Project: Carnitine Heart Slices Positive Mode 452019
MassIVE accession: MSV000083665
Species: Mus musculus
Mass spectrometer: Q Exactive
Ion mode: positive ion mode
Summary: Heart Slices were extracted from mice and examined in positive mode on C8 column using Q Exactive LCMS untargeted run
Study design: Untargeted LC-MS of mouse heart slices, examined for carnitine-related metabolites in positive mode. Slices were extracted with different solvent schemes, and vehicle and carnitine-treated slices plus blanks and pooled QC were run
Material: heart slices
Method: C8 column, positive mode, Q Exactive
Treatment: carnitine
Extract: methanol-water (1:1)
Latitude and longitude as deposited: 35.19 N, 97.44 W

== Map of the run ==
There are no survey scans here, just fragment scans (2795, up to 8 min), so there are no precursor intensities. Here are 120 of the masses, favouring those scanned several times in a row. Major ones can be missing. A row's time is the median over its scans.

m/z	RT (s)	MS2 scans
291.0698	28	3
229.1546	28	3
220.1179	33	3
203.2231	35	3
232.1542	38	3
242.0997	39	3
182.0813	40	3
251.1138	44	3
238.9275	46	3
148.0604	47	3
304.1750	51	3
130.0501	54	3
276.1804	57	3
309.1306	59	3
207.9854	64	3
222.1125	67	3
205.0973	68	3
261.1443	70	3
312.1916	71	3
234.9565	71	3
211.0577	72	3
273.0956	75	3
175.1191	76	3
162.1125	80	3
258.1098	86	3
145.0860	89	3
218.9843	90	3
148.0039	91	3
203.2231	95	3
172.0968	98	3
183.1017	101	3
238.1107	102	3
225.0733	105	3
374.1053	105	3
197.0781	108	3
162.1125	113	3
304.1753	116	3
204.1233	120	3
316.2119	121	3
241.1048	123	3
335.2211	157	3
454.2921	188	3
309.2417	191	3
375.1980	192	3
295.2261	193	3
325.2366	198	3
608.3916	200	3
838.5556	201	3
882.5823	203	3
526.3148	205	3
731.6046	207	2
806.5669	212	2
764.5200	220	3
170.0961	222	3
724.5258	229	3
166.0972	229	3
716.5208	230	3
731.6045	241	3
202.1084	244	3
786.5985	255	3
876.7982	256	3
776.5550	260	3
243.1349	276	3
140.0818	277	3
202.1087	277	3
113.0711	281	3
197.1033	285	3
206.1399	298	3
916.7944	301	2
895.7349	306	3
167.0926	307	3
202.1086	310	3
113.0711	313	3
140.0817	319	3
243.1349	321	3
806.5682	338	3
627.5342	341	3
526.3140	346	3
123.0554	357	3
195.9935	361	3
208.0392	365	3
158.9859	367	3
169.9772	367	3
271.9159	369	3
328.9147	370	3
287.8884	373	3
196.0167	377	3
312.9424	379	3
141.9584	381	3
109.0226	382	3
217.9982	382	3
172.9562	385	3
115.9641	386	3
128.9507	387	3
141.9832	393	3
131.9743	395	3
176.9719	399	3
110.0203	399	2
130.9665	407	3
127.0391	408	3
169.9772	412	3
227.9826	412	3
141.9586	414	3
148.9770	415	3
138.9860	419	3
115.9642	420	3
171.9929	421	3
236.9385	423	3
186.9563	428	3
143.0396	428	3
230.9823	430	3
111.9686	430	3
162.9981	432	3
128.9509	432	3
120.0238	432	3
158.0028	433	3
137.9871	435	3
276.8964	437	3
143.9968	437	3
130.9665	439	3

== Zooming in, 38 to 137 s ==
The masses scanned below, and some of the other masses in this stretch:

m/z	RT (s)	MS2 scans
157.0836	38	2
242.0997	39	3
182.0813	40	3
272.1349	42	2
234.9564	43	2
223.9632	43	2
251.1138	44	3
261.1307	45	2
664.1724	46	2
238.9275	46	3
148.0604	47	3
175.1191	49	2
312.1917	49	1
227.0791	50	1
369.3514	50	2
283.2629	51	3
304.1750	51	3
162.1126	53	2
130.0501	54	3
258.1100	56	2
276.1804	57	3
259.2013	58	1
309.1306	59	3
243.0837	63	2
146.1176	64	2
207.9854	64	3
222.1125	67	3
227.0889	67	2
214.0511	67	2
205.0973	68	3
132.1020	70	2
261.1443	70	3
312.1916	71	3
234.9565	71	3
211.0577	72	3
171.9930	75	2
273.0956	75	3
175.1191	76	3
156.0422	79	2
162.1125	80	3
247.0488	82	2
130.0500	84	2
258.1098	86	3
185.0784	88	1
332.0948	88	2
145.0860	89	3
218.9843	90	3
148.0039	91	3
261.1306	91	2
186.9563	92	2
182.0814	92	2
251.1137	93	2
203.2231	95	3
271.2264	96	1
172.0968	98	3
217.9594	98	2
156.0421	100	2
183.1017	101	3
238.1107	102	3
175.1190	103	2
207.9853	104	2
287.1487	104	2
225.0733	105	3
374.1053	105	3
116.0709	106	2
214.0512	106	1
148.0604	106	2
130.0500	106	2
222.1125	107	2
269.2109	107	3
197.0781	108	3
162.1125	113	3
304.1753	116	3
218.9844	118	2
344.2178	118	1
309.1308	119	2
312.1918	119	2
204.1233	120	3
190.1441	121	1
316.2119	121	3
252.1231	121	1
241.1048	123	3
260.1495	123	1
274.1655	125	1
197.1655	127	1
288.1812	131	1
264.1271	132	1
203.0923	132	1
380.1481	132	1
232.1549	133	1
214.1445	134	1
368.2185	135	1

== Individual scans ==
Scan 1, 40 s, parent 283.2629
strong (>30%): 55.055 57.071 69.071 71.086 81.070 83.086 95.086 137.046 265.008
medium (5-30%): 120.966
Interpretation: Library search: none. No confident formula. Small ions: 95.086 C7H11+, 83.086 C6H11+, 81.070 C6H9+, 71.086 C5H11+, 69.071 C5H9+, 57.071 C4H9+, 55.055 C4H7+.

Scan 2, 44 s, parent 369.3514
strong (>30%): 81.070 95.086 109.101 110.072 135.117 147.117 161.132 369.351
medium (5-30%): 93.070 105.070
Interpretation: Level 4: C27H45+.
Peak assignments: 81.070: C6H9+ | 93.070: C7H9+ | 95.086: C7H11+ | 105.070: C8H9+ | 109.101: C8H13+ | 135.117: C10H15+ | 147.117: C11H15+ | 161.132: C12H17+ | 369.351: precursor

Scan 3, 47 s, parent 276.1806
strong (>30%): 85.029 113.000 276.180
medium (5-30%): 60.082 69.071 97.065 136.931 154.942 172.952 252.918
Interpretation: acylcarnitine; CAR 6:0;O; C13H25NO5; [M+H]+.
Peak assignments: 60.082: C3H10N+ | 69.071: C5H9+ | 85.029: C4H5O2+ | 97.065: C6H9O+ | 276.180: precursor

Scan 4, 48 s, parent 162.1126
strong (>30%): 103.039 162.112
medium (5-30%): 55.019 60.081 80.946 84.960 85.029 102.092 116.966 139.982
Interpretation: The ion is C7H16NO3+. Estimated probability 1.00.
Peak assignments: 55.019: C3H3O+ | 60.081: C3H10N+ | 85.029: C4H5O2+ | 102.092: C5H12NO+ loss of C2H4O2 | 103.039: C4H7O3+ loss of C3H9N | 162.112: precursor

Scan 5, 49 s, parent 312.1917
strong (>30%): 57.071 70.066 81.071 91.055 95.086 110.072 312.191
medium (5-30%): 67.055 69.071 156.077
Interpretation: Likely formula C15H25N3O4 ([M+H]+, ion C15H26N3O4+). Estimated probability 0.80.
Candidates for C15H25N3O4 [M+H]+, with the chance of each: O=C(CCCCCCCCO)NC(Cc1cnc[nH]1)C(=O)O (in silico) 0.07 | CCCCCCCC(O)C(=O)NC(Cc1cnc[nH]1)C(=O)O (in silico) 0.06 | something else 0.87
Peak assignments: 57.071: C4H9+ | 67.055: C5H7+ | 69.071: C5H9+ | 70.066: C4H8N+ | 81.071: C6H9+ | 91.055: C7H7+ | 95.086: C7H11+ | 110.072: C5H8N3+ | 156.077: C6H10N3O2+ | 312.191: precursor

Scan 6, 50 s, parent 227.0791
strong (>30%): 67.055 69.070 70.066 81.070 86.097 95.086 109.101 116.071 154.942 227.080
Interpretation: Best ion formula, uncertain: C11H12N2NaO2+. Another ion of the same compound would help confirm this. Estimated probability 0.60.
Peak assignments: 67.055: C5H7+ | 69.070: C5H9+ | 70.066: C4H8N+ | 81.070: C6H9+ | 95.086: C7H11+ | 116.071: C5H10NO2+ | 227.080: precursor

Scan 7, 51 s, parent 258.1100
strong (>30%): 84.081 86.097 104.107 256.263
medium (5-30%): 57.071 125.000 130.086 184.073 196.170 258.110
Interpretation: The ion is C8H21NO6P+. Estimated probability 0.94.
Peak assignments: 57.071: C4H9+ | 84.081: C5H10N+ | 86.097: C5H12N+ | 104.107: C5H14NO+ | 125.000: C2H6O4P+ | 130.086: C6H12NO2+ | 184.073: C5H15NO4P+ loss of C3H6O2 | 258.110: precursor

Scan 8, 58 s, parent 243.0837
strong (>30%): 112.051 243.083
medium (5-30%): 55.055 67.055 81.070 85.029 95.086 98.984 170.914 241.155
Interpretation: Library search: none. No confident formula. Small ions: 112.051 C4H6N3O+, 85.029 C4H5O2+, 81.070 C6H9+, 67.055 C5H7+, 55.055 C4H7+.

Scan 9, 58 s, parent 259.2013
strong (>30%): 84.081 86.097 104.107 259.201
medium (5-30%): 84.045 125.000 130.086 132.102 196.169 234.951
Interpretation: Likely formula C13H23NO3 ([M+NH4]+, ion C13H27N2O3+). Estimated probability 0.74.
Peak assignments: 84.045: C4H6NO+ | 84.081: C5H10N+ | 86.097: C5H12N+ | 104.107: C5H14NO+ | 130.086: C6H12NO2+ | 132.102: C6H14NO2+ | 196.169: C12H22NO+ loss of CH5NO2 | 259.201: precursor

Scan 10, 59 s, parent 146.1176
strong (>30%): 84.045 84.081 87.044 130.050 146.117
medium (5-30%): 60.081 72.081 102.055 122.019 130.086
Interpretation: The ion is C7H16NO2+. Estimated probability 1.00.
Peak assignments: 60.081: C3H10N+ loss of C4H6O2 | 72.081: C4H10N+ loss of C3H6O2 | 84.045: C4H6NO+ | 84.081: C5H10N+ loss of C2H6O2 | 87.044: C4H7O2+ loss of C3H9N | 102.055: C4H8NO2+ loss of C3H8 | 130.086: C6H12NO2+ loss of CH4 | 146.117: precursor

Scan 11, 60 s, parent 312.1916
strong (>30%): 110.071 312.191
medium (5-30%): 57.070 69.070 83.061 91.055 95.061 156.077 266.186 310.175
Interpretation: Likely formula C15H25N3O4 ([M+H]+, ion C15H26N3O4+). Estimated probability 0.81.
Candidates for C15H25N3O4 [M+H]+, with the chance of each: O=C(CCCCCCCCO)NC(Cc1cnc[nH]1)C(=O)O (in silico) 0.07 | CCCCCCCC(O)C(=O)NC(Cc1cnc[nH]1)C(=O)O (in silico) 0.06 | something else 0.87
Peak assignments: 57.070: C4H9+ | 69.070: C5H9+ | 83.061: C4H7N2+ | 91.055: C7H7+ | 95.061: C5H7N2+ | 110.071: C5H8N3+ | 156.077: C6H10N3O2+ | 266.186: C14H24N3O2+ loss of CH2O2 | 312.191: precursor

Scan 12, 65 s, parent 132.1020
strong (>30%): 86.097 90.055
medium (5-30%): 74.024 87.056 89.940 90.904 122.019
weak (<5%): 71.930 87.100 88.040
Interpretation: Likely formula C6H13NO2 ([M+H]+, ion C6H14NO2+). Estimated probability 0.95. Likely class: Carboxylic acids and derivatives.
Candidates for C6H13NO2 [M+H]+, with the chance of each: 2-(propan-2-ylamino)propanoic acid, CC(C)NC(C)C(=O)O 0.05 | Leucine, CC(C)CC(N)C(=O)O 0.05 | something else 0.90
Peak assignments: 74.024: C2H4NO2+ loss of C4H10 | 86.097: C5H12N+ loss of CH2O2 | 88.040: C3H6NO2+ loss of C3H8 | 90.055: C3H8NO2+ loss of C3H6

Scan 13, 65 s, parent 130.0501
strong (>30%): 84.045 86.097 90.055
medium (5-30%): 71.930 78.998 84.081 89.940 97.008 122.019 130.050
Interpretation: The ion is C5H8NO3+. Estimated probability 0.94.
Candidates for C5H7NO3 [M+H]+, with the chance of each: Pyroglutamic acid, O=C1CCC(C(=O)O)N1 0.13 | something else 0.87
Peak assignments: 84.045: C4H6NO+ loss of CH2O2 | 130.050: precursor

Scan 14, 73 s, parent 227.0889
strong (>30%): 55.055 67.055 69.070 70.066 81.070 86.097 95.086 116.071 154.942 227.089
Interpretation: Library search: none. No confident formula. Small ions: 116.071 C5H10NO2+, 95.086 C7H11+, 81.070 C6H9+, 69.070 C5H9+, 67.055 C5H7+, 55.055 C4H7+.

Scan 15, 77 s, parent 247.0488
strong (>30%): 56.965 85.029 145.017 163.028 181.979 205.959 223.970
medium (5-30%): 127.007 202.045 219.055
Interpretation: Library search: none. No confident formula. Neutral losses: CO to 219.055. Small ions: 85.029 C4H5O2+.

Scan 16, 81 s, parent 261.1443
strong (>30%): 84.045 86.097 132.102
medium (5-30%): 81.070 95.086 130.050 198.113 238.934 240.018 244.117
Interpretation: Level 3: C11H20N2O5 | [M+H]+ | gamma-Glutamylleucine or isomer | CC(C)CC(N=C(O)CCC(N)C(=O)O)C(=O)O. Class: Carboxylic acids and derivatives.
Peak assignments: 84.045: C4H6NO+ | 86.097: C5H12N+ | 130.050: C5H8NO3+ | 132.102: C6H14NO2+ | 198.113: C10H16NO3+ loss of CH5NO2

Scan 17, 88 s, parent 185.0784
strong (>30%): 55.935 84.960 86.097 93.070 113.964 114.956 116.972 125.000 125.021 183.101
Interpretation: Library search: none. No confident formula.

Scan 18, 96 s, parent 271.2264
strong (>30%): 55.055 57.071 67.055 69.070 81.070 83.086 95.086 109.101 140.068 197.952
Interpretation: The ion is C16H31O3+. Estimated probability 0.99.
Peak assignments: 55.055: C4H7+ | 57.071: C4H9+ | 67.055: C5H7+ | 69.070: C5H9+ | 81.070: C6H9+ | 83.086: C6H11+ | 95.086: C7H11+ | 109.101: C8H13+

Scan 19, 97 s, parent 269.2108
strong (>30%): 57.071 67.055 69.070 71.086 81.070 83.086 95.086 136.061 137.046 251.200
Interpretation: The ion is C16H29O3+. Estimated probability 0.97.
Peak assignments: 57.071: C4H9+ | 67.055: C5H7+ | 69.070: C5H9+ | 71.086: C5H11+ | 81.070: C6H9+ | 83.086: C6H11+ | 95.086: C7H11+ | 251.200: C16H27O2+ loss of H2O

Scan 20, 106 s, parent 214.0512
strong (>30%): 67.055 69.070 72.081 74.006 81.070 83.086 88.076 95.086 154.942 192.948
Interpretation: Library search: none. No confident formula.

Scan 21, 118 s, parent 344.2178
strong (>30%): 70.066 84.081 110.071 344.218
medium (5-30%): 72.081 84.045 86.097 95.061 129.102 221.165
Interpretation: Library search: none. Ranked ion formulas (unconfirmed): C16H30N3O5+, score 0.40. Small ions: 129.102 C6H13N2O+, 110.071 C5H8N3+, 95.061 C5H7N2+, 86.097 C5H12N+, 84.081 C5H10N+, 84.045 C4H6NO+, 72.081 C4H10N+, 70.066 C4H8N+.

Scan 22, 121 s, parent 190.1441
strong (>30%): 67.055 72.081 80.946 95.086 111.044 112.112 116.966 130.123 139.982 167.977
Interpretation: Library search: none. No confident formula. Neutral losses: C2H4O2 to 130.123. Small ions: 112.112 C7H14N+, 72.081 C4H10N+.

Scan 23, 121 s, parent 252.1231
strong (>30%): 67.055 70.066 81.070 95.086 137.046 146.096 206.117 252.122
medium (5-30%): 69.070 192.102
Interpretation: Likely formula C13H17NO4 ([M+H]+, ion C13H18NO4+). Estimated probability 0.91. Likely class: Carboxylic acids and derivatives.
Candidates for C13H17NO4 [M+H]+, with the chance of each: 1-methyl hydrogen 3-phenyl-2(s),2'(s)-iminodipropionate, COC(=O)C(Cc1ccccc1)NC(C)C(=O)O 0.04 | COC(=O)C(C)NC(Cc1ccccc1)C(=O)O (in silico) 0.04 | CC(CC(=O)O)NC(Cc1ccccc1)C(=O)O (in silico) 0.04 | something else 0.88
Peak assignments: 67.055: C5H7+ | 69.070: C5H9+ | 70.066: C4H8N+ | 81.070: C6H9+ | 95.086: C7H11+ | 146.096: C10H12N+ | 192.102: C11H14NO2+ loss of C2H4O2 | 206.117: C12H16NO2+ loss of CH2O2 | 252.122: precursor

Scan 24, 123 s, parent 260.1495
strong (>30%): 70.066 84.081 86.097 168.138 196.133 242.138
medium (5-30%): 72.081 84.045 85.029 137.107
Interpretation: Best ion formula, uncertain: C12H22NO5+. Another ion of the same compound would help confirm this. Estimated probability 0.51.
Peak assignments: 85.029: C4H5O2+ | 168.138: C10H18NO+ loss of C2H4O4 | 196.133: C11H18NO2+ loss of CH2O2 + H2O

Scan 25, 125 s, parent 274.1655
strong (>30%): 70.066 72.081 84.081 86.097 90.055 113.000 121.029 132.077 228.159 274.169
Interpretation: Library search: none. No confident formula. Small ions: 90.055 C3H8NO2+, 86.097 C5H12N+, 84.081 C5H10N+, 72.081 C4H10N+, 70.066 C4H8N+.

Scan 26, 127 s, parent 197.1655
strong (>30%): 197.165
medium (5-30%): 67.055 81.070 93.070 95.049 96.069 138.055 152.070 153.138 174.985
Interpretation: Best ion formula, uncertain: C11H21N2O+. This spectrum alone may not be enough to confirm it. Estimated probability 0.61.
Peak assignments: 67.055: C5H7+ | 81.070: C6H9+ | 93.070: C7H9+ | 95.049: C6H7O+ | 153.138: C9H17N2+ loss of C2H4O | 197.165: precursor

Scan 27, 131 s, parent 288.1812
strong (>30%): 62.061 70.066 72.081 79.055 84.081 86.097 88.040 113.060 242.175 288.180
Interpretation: Best ion formula, uncertain: C14H26NO5+. Estimated probability 0.72.
Peak assignments: 62.061: C2H8NO+ | 70.066: C4H8N+ | 72.081: C4H10N+ | 79.055: C6H7+ | 84.081: C5H10N+ | 86.097: C5H12N+ | 88.040: C3H6NO2+ | 113.060: C6H9O2+ | 242.175: C13H24NO3+ loss of CH2O2 | 288.180: precursor

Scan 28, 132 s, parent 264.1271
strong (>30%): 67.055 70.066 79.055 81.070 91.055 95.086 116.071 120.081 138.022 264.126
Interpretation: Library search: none. Ranked ion formulas (unconfirmed): C11H22NO4S+, score 0.28. Small ions: 120.081 C8H10N+, 116.071 C5H10NO2+, 95.086 C7H11+, 91.055 C7H7+, 81.070 C6H9+, 79.055 C6H7+, 70.066 C4H8N+, 67.055 C5H7+.

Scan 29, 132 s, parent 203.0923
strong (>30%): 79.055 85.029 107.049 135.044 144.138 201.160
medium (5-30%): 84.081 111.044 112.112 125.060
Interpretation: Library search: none. No confident formula. Small ions: 111.044 C6H7O2+, 85.029 C4H5O2+, 84.081 C5H10N+, 79.055 C6H7+.

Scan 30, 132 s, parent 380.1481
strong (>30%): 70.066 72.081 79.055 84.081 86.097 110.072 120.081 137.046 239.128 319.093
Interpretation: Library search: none. No confident formula. Small ions: 120.081 C8H10N+, 110.072 C5H8N3+, 86.097 C5H12N+, 84.081 C5H10N+, 79.055 C6H7+, 72.081 C4H10N+, 70.066 C4H8N+.

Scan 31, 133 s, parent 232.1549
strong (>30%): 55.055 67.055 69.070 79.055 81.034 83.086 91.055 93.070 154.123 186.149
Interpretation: Best ion formula, uncertain: C11H22NO4+. Estimated probability 0.64.
Peak assignments: 55.055: C4H7+ | 67.055: C5H7+ | 69.070: C5H9+ | 79.055: C6H7+ | 81.034: C5H5O+ | 83.086: C6H11+ | 91.055: C7H7+ | 93.070: C7H9+ | 154.123: C9H16NO+ loss of C2H6O3 | 186.149: C10H20NO2+ loss of CH2O2

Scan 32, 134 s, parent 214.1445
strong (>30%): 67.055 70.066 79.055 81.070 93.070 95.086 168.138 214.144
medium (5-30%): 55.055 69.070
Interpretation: Best ion formula, uncertain: C11H20NO3+. Estimated probability 0.87.
Peak assignments: 55.055: C4H7+ | 67.055: C5H7+ | 69.070: C5H9+ | 70.066: C4H8N+ | 79.055: C6H7+ | 81.070: C6H9+ | 93.070: C7H9+ | 95.086: C7H11+ | 168.138: C10H18NO+ loss of CH2O2 | 214.144: precursor

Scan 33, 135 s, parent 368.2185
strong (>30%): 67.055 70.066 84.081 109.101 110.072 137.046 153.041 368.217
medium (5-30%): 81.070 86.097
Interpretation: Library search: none. No confident formula. Small ions: 110.072 C5H8N3+, 109.101 C8H13+, 86.097 C5H12N+, 84.081 C5H10N+, 81.070 C6H9+, 70.066 C4H8N+, 67.055 C5H7+.

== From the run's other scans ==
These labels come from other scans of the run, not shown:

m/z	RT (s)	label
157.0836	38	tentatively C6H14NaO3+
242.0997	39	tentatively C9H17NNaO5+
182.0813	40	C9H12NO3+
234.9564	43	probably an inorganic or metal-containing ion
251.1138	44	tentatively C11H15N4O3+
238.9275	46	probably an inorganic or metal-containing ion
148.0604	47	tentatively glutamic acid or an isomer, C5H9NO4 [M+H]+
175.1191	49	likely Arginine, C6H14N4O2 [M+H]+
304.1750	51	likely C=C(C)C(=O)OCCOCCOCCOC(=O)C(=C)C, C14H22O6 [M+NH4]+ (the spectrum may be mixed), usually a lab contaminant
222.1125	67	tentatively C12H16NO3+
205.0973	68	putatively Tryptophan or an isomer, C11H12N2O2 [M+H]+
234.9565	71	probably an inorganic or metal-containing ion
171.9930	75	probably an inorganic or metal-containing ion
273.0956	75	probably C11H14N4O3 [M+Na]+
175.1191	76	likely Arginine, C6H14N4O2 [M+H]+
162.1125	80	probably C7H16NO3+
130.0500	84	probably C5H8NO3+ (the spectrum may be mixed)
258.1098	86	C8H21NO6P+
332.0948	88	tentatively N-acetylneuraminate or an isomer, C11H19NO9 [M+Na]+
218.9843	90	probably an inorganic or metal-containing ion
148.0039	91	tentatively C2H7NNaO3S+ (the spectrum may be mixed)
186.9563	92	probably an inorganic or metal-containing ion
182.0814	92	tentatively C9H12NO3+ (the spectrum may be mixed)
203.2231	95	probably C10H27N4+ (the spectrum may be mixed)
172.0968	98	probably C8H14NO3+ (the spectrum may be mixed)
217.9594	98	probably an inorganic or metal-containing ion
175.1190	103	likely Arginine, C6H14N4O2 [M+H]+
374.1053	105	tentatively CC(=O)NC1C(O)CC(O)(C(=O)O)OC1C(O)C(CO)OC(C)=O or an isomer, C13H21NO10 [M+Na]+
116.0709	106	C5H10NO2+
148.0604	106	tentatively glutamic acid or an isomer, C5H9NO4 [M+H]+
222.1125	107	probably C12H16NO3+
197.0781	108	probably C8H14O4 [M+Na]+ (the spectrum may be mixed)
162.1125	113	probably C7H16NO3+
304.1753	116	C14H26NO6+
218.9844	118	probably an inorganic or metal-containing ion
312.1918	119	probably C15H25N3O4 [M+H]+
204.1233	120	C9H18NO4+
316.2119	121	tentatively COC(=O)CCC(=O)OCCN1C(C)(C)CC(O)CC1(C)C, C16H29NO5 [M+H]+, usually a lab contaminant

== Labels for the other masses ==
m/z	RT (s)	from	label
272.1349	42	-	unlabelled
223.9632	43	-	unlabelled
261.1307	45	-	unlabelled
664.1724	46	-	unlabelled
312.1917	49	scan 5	probably C15H25N3O4 [M+H]+
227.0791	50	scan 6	tentatively C11H12N2NaO2+
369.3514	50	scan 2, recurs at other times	C27H45+ (perhaps background, or a peak's tail)
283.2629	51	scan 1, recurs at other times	unlabelled (perhaps background, or a peak's tail)
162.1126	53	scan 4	C7H16NO3+
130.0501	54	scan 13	C5H8NO3+
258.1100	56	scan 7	C8H21NO6P+
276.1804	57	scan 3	CAR 6:0;O, C13H25NO5 [M+H]+
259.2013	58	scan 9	probably C13H23NO3 [M+NH4]+
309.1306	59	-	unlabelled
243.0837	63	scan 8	unlabelled
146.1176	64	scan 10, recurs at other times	C7H16NO2+ (perhaps background, or a peak's tail)
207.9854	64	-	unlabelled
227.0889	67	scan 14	unlabelled
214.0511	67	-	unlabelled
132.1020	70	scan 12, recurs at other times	probably C6H13NO2 [M+H]+ (perhaps background, or a peak's tail)
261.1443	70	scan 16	tentatively gamma-Glutamylleucine or an isomer, C11H20N2O5 [M+H]+
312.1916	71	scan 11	probably C15H25N3O4 [M+H]+
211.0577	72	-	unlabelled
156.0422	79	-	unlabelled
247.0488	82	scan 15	unlabelled
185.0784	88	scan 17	unlabelled
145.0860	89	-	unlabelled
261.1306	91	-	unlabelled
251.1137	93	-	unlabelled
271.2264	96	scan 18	C16H31O3+
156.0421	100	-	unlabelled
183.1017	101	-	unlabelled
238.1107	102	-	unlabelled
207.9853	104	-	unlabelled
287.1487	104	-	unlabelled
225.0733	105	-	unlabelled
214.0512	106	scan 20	unlabelled
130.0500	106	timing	probably [M+H-H2O]+ of the molecule that gives 148.0604 (tentatively glutamic acid or an isomer)
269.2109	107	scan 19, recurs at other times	C16H29O3+ (perhaps background, or a peak's tail)
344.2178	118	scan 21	unlabelled
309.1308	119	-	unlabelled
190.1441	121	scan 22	unlabelled
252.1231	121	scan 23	probably C13H17NO4 [M+H]+
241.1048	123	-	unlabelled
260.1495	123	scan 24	tentatively C12H22NO5+
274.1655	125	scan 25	unlabelled
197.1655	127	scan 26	tentatively C11H21N2O+
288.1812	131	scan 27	tentatively C14H26NO5+
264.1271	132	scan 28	unlabelled
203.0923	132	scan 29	unlabelled
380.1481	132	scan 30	unlabelled
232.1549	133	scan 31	tentatively C11H22NO4+
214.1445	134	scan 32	tentatively C11H20NO3+
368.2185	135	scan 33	unlabelled

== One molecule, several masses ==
- At 106 s, 2 masses probably come from one molecule, tentatively glutamic acid or an isomer (C5H9NO4): 148.0604 [M+H]+ and 130.0500 [M+H-H2O]+.